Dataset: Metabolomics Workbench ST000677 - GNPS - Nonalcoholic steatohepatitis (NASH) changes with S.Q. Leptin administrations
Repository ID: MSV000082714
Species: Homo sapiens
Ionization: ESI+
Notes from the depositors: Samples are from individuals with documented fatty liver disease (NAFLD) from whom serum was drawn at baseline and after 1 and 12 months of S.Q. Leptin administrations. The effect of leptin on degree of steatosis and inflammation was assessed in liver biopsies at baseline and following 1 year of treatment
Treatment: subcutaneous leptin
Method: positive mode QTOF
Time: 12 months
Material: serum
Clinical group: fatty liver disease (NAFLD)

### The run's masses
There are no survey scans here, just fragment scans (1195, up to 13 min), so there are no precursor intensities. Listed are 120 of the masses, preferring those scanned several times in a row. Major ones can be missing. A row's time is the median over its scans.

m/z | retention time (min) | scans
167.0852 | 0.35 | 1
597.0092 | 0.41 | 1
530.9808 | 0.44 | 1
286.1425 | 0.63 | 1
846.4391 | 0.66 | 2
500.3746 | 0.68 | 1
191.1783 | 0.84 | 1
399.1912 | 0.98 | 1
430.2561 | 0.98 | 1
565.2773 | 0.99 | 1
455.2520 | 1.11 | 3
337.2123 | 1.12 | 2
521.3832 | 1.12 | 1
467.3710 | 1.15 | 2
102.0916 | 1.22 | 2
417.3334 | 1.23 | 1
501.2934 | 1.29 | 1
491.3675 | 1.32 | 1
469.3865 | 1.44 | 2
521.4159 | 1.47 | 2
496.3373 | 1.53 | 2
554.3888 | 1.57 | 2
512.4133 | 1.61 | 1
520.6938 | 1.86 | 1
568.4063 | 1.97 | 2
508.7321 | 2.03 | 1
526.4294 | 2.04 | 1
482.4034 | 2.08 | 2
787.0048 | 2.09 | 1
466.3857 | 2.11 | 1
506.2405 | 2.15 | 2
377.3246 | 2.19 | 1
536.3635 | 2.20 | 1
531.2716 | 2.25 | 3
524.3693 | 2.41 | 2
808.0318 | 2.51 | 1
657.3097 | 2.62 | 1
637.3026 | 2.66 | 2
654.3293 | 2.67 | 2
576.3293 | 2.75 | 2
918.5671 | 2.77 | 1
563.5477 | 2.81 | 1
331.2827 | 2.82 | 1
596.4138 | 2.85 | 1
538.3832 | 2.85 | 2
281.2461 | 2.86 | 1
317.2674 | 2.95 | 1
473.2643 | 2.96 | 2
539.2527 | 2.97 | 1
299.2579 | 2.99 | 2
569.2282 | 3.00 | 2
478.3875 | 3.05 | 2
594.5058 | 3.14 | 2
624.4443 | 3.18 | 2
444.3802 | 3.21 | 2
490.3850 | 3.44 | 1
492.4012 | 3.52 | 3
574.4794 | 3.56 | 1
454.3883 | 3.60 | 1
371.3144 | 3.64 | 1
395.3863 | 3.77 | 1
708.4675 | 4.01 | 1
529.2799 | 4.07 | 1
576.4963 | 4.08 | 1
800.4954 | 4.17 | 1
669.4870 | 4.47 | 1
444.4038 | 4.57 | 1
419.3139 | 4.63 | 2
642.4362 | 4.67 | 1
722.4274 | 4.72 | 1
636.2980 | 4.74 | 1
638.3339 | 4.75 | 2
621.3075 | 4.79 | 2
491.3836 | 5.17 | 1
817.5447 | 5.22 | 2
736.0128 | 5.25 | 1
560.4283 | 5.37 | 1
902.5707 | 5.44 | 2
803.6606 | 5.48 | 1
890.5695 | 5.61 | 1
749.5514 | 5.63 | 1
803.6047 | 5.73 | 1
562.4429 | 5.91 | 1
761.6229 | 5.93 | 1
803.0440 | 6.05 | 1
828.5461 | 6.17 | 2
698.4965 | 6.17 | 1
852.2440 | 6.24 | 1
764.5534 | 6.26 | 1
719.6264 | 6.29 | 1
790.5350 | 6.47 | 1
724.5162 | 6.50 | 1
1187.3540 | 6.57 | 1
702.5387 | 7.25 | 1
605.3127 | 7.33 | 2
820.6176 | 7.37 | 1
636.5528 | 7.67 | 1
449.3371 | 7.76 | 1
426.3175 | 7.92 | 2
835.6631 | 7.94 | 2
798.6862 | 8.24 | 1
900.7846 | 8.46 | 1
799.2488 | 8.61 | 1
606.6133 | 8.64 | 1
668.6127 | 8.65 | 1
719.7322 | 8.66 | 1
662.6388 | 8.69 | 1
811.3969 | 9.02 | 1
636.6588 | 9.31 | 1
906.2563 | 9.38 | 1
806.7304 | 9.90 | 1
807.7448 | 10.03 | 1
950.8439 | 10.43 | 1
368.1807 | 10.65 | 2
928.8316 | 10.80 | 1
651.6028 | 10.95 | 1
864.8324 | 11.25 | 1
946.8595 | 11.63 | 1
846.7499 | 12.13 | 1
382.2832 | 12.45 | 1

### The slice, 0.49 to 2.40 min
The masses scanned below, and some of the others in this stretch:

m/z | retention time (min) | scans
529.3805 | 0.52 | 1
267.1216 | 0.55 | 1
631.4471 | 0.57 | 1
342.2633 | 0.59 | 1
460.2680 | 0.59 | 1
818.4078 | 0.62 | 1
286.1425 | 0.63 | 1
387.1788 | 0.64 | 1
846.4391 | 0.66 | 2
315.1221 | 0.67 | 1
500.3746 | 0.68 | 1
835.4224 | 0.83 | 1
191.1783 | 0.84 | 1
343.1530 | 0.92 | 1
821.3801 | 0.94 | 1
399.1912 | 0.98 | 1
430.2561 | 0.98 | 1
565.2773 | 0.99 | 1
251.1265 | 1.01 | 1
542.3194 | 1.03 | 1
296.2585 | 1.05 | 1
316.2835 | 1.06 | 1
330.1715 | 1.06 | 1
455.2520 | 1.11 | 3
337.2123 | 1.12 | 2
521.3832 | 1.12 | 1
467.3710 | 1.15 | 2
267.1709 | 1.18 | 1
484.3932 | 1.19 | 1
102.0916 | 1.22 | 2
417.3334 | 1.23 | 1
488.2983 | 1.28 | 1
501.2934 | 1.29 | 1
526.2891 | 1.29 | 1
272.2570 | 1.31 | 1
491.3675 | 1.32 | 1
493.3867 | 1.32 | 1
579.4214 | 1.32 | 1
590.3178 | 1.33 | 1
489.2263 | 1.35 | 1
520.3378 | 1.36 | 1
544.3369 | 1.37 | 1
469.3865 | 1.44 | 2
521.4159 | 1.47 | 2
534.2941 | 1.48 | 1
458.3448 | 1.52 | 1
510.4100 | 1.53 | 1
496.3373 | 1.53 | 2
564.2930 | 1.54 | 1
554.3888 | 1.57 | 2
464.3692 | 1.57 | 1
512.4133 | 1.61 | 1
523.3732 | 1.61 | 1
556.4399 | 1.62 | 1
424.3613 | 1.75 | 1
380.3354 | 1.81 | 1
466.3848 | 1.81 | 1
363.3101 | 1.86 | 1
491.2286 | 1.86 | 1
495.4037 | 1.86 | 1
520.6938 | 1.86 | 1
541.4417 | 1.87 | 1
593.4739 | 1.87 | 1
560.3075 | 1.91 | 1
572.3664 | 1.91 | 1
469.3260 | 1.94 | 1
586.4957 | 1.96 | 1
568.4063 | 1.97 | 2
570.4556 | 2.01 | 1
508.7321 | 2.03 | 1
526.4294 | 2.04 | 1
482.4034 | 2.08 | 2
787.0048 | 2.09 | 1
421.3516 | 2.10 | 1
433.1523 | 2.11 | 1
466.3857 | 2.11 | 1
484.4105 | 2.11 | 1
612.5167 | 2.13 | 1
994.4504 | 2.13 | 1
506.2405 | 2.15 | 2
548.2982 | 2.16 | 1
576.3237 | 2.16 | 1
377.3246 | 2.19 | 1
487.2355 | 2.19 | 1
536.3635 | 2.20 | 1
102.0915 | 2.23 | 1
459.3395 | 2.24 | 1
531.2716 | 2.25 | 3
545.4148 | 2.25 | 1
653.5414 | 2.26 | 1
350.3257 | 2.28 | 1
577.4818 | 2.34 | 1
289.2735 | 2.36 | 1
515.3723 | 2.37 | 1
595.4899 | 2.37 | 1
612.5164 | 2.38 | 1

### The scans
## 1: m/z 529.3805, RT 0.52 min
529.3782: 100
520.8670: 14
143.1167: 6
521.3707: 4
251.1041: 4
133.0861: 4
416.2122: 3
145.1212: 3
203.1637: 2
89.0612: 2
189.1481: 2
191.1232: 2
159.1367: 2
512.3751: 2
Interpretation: No confident formula. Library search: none.

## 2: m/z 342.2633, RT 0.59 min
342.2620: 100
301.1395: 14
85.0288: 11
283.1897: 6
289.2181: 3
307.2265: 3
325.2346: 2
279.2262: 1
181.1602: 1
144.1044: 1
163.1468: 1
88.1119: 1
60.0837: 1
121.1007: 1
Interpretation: Tentative composition C19H36NO4+.
Peak formulas, by exact mass: m/z 342.2620 C19H36NO4+ precursor | m/z 325.2346 C19H33O4+ (loss of NH3) | m/z 307.2265 C19H31O3+ (loss of H2O + NH3) | m/z 283.1897 C16H27O4+ (loss of C3H9N) | m/z 163.1468 C12H19+ | m/z 121.1007 C9H13+ | m/z 88.1119 C5H14N+ | m/z 85.0288 C4H5O2+

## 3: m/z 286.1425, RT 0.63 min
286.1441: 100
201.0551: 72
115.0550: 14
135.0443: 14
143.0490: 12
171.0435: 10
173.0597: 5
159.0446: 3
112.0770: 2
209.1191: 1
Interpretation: C17H19NO3, seen as [M+H]+. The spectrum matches Piperine, O=C(C=CC=Cc1ccc2c(c1)OCO2)N1CCCCC1 (MSI level 2).
Peak formulas, by exact mass: m/z 286.1441 C17H20NO3+ precursor | m/z 201.0551 C12H9O3+ from *C(=O)C=CC=Cc1ccc2c(c1)OCO2 | m/z 173.0597 C11H9O2+ from *C=CC=Cc1ccc2c(c1)OCO2 | m/z 171.0435 C11H7O2+ | m/z 159.0446 C10H7O2+ | m/z 143.0490 C10H7O+ | m/z 135.0443 C8H7O2+ | m/z 115.0550 C9H7+

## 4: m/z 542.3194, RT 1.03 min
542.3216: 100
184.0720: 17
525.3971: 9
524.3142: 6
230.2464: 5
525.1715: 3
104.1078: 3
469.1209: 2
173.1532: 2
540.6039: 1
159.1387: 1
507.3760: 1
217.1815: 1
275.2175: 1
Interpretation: Fragments are those of a lysophosphatidylcholine. Mass fits LPC 20:5, C28H48NO7P, as [M+H]+.
Peak formulas, by exact mass: m/z 542.3216 C28H49NO7P+ precursor | m/z 524.3142 C28H47NO6P+ (loss of H2O) | m/z 230.2464 C14H32NO+ | m/z 184.0720 C5H15NO4P+ | m/z 173.1532 C10H21O2+ | m/z 159.1387 C9H19O2+ | m/z 104.1078 C5H14NO+

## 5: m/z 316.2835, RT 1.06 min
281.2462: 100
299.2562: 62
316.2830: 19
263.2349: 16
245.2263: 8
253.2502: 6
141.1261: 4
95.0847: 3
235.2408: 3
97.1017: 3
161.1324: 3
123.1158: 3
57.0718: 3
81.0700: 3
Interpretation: The ion is C18H38NO3+. Likely class: Fatty Acyls.
Peak formulas, by exact mass: m/z 316.2830 C18H38NO3+ precursor | m/z 299.2562 C18H35O3+ (loss of NH3) | m/z 281.2462 C18H33O2+ (loss of H2O + NH3) | m/z 263.2349 C18H31O+ (loss of 2 H2O + NH3) | m/z 245.2263 C18H29+

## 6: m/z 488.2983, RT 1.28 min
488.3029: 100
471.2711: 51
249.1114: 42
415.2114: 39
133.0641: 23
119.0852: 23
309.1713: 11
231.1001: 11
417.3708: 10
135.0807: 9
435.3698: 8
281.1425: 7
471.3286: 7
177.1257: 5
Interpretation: Tentative composition C28H42NO6+.
Peak formulas, by exact mass: m/z 488.3029 C28H42NO6+ precursor | m/z 471.2711 C28H39O6+ (loss of NH3) | m/z 415.2114 C24H31O6+ (loss of C4H11N) | m/z 281.1425 C18H19NO2+• | m/z 249.1114 C14H17O4+ | m/z 231.1001 C14H15O3+ | m/z 135.0807 C9H11O+ | m/z 133.0641 C9H9O+ | m/z 119.0852 C9H11+

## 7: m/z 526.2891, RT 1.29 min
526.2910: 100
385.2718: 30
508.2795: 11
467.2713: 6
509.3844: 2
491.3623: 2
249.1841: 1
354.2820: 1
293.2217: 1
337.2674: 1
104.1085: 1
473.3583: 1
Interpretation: Fragments are those of a lysophosphatidylethanolamine. Mass fits LPE 22:6, C27H44NO7P, as [M+H]+. The chain is known only by its carbons and double bonds.
Peak formulas, by exact mass: m/z 526.2910 C27H45NO7P+ precursor | m/z 508.2795 C27H43NO6P+ (loss of H2O) | m/z 249.1841 C16H25O2+

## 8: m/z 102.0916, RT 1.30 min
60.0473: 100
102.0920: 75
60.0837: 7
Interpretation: Tentative composition C5H12NO+.

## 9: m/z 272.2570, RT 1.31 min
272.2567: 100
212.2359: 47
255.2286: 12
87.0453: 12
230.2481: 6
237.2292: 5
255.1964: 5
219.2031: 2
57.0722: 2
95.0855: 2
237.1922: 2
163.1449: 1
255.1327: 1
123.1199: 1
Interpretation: Tentative composition C16H34NO2+. This spectrum alone may not be enough to confirm it.
Peak formulas, by exact mass: m/z 272.2567 C16H34NO2+ precursor | m/z 230.2481 C14H32NO+ (loss of C2H2O) | m/z 212.2359 C14H30N+ (loss of C2H4O2)

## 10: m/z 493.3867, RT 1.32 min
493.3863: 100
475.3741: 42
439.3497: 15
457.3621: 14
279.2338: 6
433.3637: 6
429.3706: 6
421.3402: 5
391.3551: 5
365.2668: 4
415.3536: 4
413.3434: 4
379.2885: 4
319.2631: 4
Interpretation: Ion C30H53O5+, likely [M+H]+ of C30H52O5; structure open.
Peak formulas, by exact mass: m/z 493.3863 C30H53O5+ precursor | m/z 475.3741 C30H51O4+ (loss of H2O) | m/z 433.3637 C28H49O3+ (loss of C2H4O2) | m/z 429.3706 C29H49O2+ (loss of CH2O2 + H2O) | m/z 415.3536 C28H47O2+ (loss of C2H6O3) | m/z 413.3434 C28H45O2+ | m/z 391.3551 C26H47O2+ | m/z 365.2668 C22H37O4+ | m/z 319.2631 C21H35O2+
Chance of each structure for C30H52O5 [M+H]+: CC(CCC(O)C(C)(C)O)C1CCC2(C)C3=C(CC(O)C12C)C1(C)CC(O)C(O)C(C)(C)C1CC3 0.10 | CC12CCC3C(C)(CO)C(O)CCC3(C)C1CCC1C(O)(CCC3C(C)(C)C(O)C(O)CC13C)C2 0.03 | none of these 0.87

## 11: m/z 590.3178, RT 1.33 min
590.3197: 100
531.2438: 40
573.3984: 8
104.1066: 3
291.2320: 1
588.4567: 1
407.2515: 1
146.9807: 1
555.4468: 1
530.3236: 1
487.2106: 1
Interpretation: Likely the lipid LPC 22:6 (C30H50NO7P, [M+Na]+).
Peak formulas, by exact mass: m/z 590.3197 C30H50NNaO7P+ precursor | m/z 531.2438 C27H41NaO7P+ (loss of C3H9N) | m/z 104.1066 C5H14NO+

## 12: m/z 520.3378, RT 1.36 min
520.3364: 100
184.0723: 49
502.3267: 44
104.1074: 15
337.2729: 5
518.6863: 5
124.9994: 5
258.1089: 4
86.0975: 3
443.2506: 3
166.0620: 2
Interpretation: [M+H]+ of LPC 18:2, C26H50NO7P (rule-based lipid annotation). Double-bond position and branching are not determined.
Peak formulas, by exact mass: m/z 520.3364 C26H51NO7P+ precursor | m/z 502.3267 C26H49NO6P+ (loss of H2O) | m/z 337.2729 C21H37O3+ | m/z 258.1089 C8H21NO6P+ | m/z 184.0723 C5H15NO4P+ | m/z 166.0620 C5H13NO3P+ | m/z 124.9994 C2H6O4P+ | m/z 104.1074 C5H14NO+

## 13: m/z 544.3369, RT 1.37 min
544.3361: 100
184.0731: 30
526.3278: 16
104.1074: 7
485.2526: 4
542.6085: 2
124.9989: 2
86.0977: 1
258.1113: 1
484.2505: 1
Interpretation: LPC 20:4, C28H50NO7P, [M+H]+; lysophosphatidylcholine by its class-specific fragments.
Peak formulas, by exact mass: m/z 544.3361 C28H51NO7P+ precursor | m/z 526.3278 C28H49NO6P+ (loss of H2O) | m/z 184.0731 C5H15NO4P+ | m/z 124.9989 C2H6O4P+ | m/z 104.1074 C5H14NO+

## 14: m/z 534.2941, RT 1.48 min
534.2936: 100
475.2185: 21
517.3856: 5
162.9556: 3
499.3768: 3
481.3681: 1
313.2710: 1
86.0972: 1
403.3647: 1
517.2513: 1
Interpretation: A weak lead: LPC 16:0, C24H50NO7P, [M+K]+. This ion alone may not settle the call.
Peak formulas, by exact mass: m/z 534.2936 C24H50KNO7P+ precursor | m/z 475.2185 C21H41KO7P+ (loss of C3H9N) | m/z 313.2710 C19H37O3+ | m/z 162.9556 C2H5KO4P+

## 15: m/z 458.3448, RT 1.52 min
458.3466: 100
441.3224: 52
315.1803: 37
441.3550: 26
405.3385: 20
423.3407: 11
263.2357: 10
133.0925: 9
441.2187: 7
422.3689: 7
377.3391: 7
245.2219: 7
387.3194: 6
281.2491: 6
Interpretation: The ion is C25H48NO6+. This scan alone may not settle the call.

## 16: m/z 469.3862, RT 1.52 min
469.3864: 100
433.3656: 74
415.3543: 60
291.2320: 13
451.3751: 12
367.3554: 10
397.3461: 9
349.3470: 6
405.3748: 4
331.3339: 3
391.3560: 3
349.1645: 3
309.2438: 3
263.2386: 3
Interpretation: Ion C28H53O5+, likely [M+H]+ of C28H52O5; structure open.
Peak formulas, by exact mass: m/z 469.3864 C28H53O5+ precursor | m/z 451.3751 C28H51O4+ (loss of H2O) | m/z 433.3656 C28H49O3+ (loss of 2 H2O) | m/z 415.3543 C28H47O2+ (loss of 3 H2O) | m/z 405.3748 C27H49O2+ (loss of CH2O2 + H2O) | m/z 397.3461 C28H45O+ | m/z 391.3560 C26H47O2+ (loss of C2H6O3) | m/z 367.3554 C24H47O2+ | m/z 349.3470 C24H45O+ | m/z 331.3339 C24H43+

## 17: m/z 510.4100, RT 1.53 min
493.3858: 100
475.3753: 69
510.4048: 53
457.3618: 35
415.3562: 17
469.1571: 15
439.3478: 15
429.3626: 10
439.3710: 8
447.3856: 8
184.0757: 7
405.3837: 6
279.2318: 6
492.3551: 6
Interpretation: Losses from the precursor: NH3 to 493.3858, H2O + NH3 to 475.3753. No confident formula. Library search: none.

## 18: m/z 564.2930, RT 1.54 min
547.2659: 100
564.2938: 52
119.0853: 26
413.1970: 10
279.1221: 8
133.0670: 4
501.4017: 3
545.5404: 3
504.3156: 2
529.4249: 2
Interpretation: Tentative composition C33H42NO7+.
Peak formulas, by exact mass: m/z 564.2938 C33H42NO7+ precursor | m/z 547.2659 C33H39O7+ (loss of NH3) | m/z 413.1970 C24H29O6+ | m/z 279.1221 C15H19O5+ | m/z 119.0853 C9H11+

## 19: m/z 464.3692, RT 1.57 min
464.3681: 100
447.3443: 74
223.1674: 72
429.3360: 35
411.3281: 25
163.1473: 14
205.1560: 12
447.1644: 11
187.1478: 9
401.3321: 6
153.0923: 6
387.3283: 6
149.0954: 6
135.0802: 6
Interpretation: Losses from the precursor: NH3 to 447.3443. Ranked ion formulas (unconfirmed): C26H51NNaO4+ 0.58; C28H50NO4+ 0.28. Top candidate: [M+Na]+ of C26H51NO4. Under C26H51NNaO4+: peaks explained: 447.3443 C26H48NaO4+, 205.1560 C12H22NaO+, 187.1478 C14H19+, 163.1473 C12H19+, 149.0954 C10H13O+, 135.0802 C9H11O+. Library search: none.

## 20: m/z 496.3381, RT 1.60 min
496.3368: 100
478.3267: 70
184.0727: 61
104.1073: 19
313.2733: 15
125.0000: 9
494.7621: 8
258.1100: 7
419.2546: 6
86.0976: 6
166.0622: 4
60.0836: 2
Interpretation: Comes out with scan 14, and the two masses fit one molecule, C24H50NO7P, as [M+K]+ there and [M+H]+ here. Fragments are those of a lysophosphatidylcholine. Mass fits LPC 16:0, C24H50NO7P, as [M+H]+. The spectrum gives chain length, not branching or attachment site.
Peak formulas, by exact mass: m/z 496.3368 C24H51NO7P+ precursor | m/z 478.3267 C24H49NO6P+ (loss of H2O) | m/z 419.2546 C21H40O6P+ | m/z 313.2733 C19H37O3+ | m/z 258.1100 C8H21NO6P+ | m/z 184.0727 C5H15NO4P+ | m/z 166.0622 C5H13NO3P+ | m/z 125.0000 C2H6O4P+ | m/z 104.1073 C5H14NO+

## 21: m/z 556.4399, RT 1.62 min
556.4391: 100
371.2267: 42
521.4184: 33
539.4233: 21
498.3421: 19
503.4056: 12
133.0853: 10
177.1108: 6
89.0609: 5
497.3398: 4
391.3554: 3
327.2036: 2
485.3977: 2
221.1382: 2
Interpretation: [M+NH4]+ of C28H58O9; a weak lead is Octaethylene glycol monododecyl ether, CCCCCCCCCCCCOCCOCCOCCOCCOCCOCCOCCOCCO or something close to it.

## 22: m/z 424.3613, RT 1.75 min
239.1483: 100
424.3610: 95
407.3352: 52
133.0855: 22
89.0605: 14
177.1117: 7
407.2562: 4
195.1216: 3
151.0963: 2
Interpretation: Likely Laureth-5, CCCCCCCCCCCCOCCOCCOCCOCCOCCO or a close isomer (C22H46O6, [M+NH4]+). Likely class: Organooxygen compounds.
Peak formulas, by exact mass: m/z 424.3610 C22H50NO6+ precursor | m/z 407.3352 C22H47O6+ (loss of NH3) | m/z 239.1483 C10H23O6+

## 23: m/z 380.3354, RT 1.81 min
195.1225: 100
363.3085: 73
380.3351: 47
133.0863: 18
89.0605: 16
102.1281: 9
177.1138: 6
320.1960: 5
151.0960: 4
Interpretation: Likely 3,6,9,12-Tetraoxatetracosan-1-ol, CCCCCCCCCCCCOCCOCCOCCOCCO or a close isomer (C20H42O5, [M+NH4]+). Likely class: Organooxygen compounds.
Peak formulas, by exact mass: m/z 380.3351 C20H46NO5+ precursor | m/z 363.3085 C20H43O5+ (loss of NH3) | m/z 195.1225 C8H19O5+

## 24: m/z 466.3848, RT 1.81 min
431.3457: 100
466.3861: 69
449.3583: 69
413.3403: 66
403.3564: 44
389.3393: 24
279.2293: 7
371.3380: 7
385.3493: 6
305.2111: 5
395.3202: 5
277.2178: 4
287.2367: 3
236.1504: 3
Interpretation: Tentative composition C28H52NO4+. This scan alone may not settle the call.

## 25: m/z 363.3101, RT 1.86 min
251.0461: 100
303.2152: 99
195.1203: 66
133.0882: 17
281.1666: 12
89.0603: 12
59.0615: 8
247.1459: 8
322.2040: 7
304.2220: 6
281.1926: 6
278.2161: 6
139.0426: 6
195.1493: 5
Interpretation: Elutes with scan 23, and together they fit one molecule, C20H42O5, as [M+NH4]+ there and [M+H]+ here. The ion is then C20H43O5+.

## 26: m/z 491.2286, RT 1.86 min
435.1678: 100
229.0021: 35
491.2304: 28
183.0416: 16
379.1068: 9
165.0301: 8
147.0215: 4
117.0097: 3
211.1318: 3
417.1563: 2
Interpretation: Tentative composition C23H41O7P2+.
Peak formulas, by exact mass: m/z 491.2304 C23H41O7P2+ precursor | m/z 435.1678 C19H33O7P2+ (loss of C4H8) | m/z 379.1068 C15H25O7P2+ | m/z 229.0021 C5H11O6P2+ | m/z 165.0301 C5H10O4P+

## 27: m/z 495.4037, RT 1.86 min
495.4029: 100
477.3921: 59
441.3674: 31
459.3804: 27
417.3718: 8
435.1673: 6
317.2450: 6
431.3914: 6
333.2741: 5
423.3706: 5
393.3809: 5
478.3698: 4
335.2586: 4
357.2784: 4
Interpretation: Tentative composition C30H55O5+. This scan alone may not settle the call.
Peak formulas, by exact mass: m/z 495.4029 C30H55O5+ precursor | m/z 477.3921 C30H53O4+ (loss of H2O) | m/z 459.3804 C30H51O3+ (loss of 2 H2O) | m/z 417.3718 C28H49O2+ (loss of C2H6O3) | m/z 335.2586 C21H35O3+

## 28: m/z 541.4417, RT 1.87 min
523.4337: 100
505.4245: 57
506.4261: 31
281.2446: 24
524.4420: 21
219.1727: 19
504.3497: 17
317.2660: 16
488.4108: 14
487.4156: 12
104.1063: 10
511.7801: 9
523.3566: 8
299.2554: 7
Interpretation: Tentative composition C32H61O6+. This scan alone may not settle the call.
Peak formulas, by exact mass: m/z 523.4337 C32H59O5+ (loss of H2O) | m/z 505.4245 C32H57O4+ (loss of 2 H2O) | m/z 487.4156 C32H55O3+ (loss of 3 H2O) | m/z 317.2660 C18H37O4+ | m/z 299.2554 C18H35O3+ | m/z 219.1727 C15H23O+

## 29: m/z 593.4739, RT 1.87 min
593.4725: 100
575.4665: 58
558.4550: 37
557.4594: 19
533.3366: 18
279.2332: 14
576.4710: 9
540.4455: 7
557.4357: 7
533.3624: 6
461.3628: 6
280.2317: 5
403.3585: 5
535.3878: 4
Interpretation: The ion is C36H65O6+. This scan alone may not settle the call.
Peak formulas, by exact mass: m/z 593.4725 C36H65O6+ precursor | m/z 575.4665 C36H63O5+ (loss of H2O) | m/z 557.4594 C36H61O4+ (loss of 2 H2O) | m/z 461.3628 C29H49O4+ | m/z 403.3585 C27H47O2+ | m/z 279.2332 C18H31O2+

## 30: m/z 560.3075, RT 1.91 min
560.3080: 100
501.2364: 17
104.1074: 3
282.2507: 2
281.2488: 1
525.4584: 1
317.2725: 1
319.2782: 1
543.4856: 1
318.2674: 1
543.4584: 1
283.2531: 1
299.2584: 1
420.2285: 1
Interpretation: Likely the lipid LPC 18:1 (C26H52NO7P, [M+K]+).
Peak formulas, by exact mass: m/z 560.3080 C26H52KNO7P+ precursor | m/z 501.2364 C23H43KO7P+ (loss of C3H9N) | m/z 281.2488 C18H33O2+ | m/z 104.1074 C5H14NO+

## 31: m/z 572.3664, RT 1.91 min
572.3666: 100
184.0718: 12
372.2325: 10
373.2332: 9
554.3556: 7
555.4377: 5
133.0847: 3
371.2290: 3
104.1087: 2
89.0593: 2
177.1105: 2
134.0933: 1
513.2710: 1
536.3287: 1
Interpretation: Ion C30H55NO7P+, likely [M+H]+ of C30H54NO7P; structure open. Likely class: Glycerophospholipids.
Peak formulas, by exact mass: m/z 572.3666 C30H55NO7P+ precursor | m/z 554.3556 C30H53NO6P+ (loss of H2O) | m/z 373.2332 C16H38O7P+ | m/z 184.0718 C5H15NO4P+

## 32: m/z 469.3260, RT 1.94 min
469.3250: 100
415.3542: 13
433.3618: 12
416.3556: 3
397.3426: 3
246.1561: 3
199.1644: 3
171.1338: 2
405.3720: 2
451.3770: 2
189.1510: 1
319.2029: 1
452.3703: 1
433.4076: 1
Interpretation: Tentative composition C28H46NaO4+. This ion alone may not settle the call.

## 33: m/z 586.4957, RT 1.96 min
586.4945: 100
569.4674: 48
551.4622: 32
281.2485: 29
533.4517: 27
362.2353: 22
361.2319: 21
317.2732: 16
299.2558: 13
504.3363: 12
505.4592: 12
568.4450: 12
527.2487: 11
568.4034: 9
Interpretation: Losses from the precursor: H2O + NH3 to 551.4622. Ranked ion formulas (unconfirmed): C33H68N3O3S+ 0.13. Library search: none.

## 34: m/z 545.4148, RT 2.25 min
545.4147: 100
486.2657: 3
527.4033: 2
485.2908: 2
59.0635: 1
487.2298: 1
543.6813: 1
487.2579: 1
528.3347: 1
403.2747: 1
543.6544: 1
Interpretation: Tentative composition C32H58NaO5+. This ion alone may not settle the call.

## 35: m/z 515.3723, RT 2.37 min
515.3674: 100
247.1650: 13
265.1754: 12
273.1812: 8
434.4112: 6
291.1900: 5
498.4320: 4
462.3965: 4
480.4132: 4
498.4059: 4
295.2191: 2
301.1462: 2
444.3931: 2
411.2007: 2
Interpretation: Tentative composition C30H52NaO5+. This scan alone may not settle the call.

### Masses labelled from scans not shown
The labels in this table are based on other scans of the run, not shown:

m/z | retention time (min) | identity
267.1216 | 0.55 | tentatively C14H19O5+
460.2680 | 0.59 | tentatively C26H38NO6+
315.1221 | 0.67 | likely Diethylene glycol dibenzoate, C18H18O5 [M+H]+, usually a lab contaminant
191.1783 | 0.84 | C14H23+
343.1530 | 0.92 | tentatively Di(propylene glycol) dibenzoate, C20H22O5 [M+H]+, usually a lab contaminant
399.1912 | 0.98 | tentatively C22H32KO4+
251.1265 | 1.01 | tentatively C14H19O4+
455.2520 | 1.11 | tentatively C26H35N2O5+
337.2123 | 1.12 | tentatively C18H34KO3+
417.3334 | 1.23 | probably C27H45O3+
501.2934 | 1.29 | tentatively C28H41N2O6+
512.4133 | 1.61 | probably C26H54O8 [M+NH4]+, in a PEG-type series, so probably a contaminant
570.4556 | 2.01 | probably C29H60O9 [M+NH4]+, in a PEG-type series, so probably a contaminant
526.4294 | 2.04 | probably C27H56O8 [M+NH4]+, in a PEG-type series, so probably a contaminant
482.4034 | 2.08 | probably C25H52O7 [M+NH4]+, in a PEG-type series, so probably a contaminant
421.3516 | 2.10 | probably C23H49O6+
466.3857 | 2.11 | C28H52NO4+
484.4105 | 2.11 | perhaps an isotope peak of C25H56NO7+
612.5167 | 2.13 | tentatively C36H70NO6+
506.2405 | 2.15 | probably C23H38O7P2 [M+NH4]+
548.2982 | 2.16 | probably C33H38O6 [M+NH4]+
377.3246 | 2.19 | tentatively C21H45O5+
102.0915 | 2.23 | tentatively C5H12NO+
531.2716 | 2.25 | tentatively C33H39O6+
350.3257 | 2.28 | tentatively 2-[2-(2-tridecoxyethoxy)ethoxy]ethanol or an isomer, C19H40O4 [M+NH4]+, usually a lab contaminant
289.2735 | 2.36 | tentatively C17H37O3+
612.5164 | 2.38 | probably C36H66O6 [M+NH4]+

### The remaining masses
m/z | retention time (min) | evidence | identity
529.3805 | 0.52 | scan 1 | unlabelled
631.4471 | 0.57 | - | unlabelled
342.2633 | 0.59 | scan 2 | tentatively C19H36NO4+
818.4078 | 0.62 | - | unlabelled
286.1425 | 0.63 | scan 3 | putatively Piperine, C17H19NO3 [M+H]+
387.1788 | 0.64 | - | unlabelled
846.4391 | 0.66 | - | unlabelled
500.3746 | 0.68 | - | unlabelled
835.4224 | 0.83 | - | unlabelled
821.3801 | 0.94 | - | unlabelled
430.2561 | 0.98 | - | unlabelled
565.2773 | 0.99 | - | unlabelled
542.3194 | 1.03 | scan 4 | LPC 20:5, C28H48NO7P [M+H]+
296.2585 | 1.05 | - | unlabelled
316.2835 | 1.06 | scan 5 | C18H38NO3+
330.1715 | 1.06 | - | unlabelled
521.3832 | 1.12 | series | probably an ethoxylated polymer, in a series with steps of C2H4O
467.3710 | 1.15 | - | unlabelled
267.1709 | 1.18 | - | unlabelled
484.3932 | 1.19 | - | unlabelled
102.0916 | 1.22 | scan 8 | tentatively C5H12NO+
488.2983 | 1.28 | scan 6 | tentatively C28H42NO6+
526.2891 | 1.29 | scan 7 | LPE 22:6, C27H44NO7P [M+H]+
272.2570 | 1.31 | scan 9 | tentatively C16H34NO2+
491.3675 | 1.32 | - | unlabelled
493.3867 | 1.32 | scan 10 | probably C30H52O5 [M+H]+
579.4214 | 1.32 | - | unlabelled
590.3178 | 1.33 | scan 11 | likely LPC 22:6, C30H50NO7P [M+Na]+
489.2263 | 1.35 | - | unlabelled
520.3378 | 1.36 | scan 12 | LPC 18:2, C26H50NO7P [M+H]+
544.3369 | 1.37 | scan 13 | LPC 20:4, C28H50NO7P [M+H]+
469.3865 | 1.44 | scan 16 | probably C28H52O5 [M+H]+
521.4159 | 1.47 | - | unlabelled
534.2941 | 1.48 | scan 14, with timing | probably [M+K]+ of the molecule that gives 496.3373 (LPC 16:0)
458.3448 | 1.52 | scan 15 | probably C25H48NO6+
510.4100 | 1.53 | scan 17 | unlabelled
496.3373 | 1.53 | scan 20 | LPC 16:0, C24H50NO7P [M+H]+
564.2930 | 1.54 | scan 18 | tentatively C33H42NO7+
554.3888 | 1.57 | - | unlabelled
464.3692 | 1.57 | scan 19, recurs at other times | unlabelled (perhaps background, or a peak's tail)
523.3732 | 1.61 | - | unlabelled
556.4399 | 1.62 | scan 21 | tentatively Octaethylene glycol monododecyl ether or an isomer, C28H58O9 [M+NH4]+, usually a lab contaminant
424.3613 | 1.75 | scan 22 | likely Laureth-5 or an isomer, C22H46O6 [M+NH4]+, usually a lab contaminant
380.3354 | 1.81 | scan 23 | likely 3,6,9,12-Tetraoxatetracosan-1-ol or an isomer, C20H42O5 [M+NH4]+, usually a lab contaminant
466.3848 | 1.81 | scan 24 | tentatively C28H52NO4+
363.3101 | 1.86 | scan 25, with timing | probably [M+H]+ of the molecule that gives 380.3354 (likely 3,6,9,12-Tetraoxatetracosan-1-ol or an isomer), usually a lab contaminant
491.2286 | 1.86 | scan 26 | tentatively C23H41O7P2+
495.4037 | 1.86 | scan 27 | tentatively C30H55O5+
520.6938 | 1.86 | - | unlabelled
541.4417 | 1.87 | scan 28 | tentatively C32H61O6+
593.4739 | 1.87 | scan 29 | probably C36H65O6+
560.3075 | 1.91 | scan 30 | likely LPC 18:1, C26H52NO7P [M+K]+
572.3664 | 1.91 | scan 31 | probably C30H54NO7P [M+H]+
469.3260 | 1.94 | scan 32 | tentatively C28H46NaO4+
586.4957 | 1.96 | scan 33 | unlabelled
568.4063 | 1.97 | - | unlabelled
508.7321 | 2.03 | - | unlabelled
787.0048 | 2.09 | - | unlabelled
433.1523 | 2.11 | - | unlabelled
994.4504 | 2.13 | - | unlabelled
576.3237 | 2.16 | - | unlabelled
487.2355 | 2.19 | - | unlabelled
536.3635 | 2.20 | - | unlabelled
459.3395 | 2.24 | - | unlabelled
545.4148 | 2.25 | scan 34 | tentatively C32H58NaO5+
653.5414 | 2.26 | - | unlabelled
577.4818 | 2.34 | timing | probably [M+H-H2O]+ of the molecule that gives 612.5164 (C36H66O6)
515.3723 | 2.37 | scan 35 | tentatively C30H52NaO5+
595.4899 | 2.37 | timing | probably [M+H]+ of the molecule that gives 612.5164 (C36H66O6)

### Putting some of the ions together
- At 1.53 min, 2 masses probably come from one molecule, LPC 16:0 (C24H50NO7P): 496.3373 [M+H]+ and 534.2941 [M+K]+.
- At 1.81 min, 2 masses probably come from one molecule, likely 3,6,9,12-Tetraoxatetracosan-1-ol or an isomer (C20H42O5), usually a lab contaminant: 380.3354 [M+NH4]+ and 363.3101 [M+H]+.
- At 2.38 min, 3 masses probably come from one molecule, C36H66O6: 612.5164 [M+NH4]+, 595.4899 [M+H]+ and 577.4818 [M+H-H2O]+.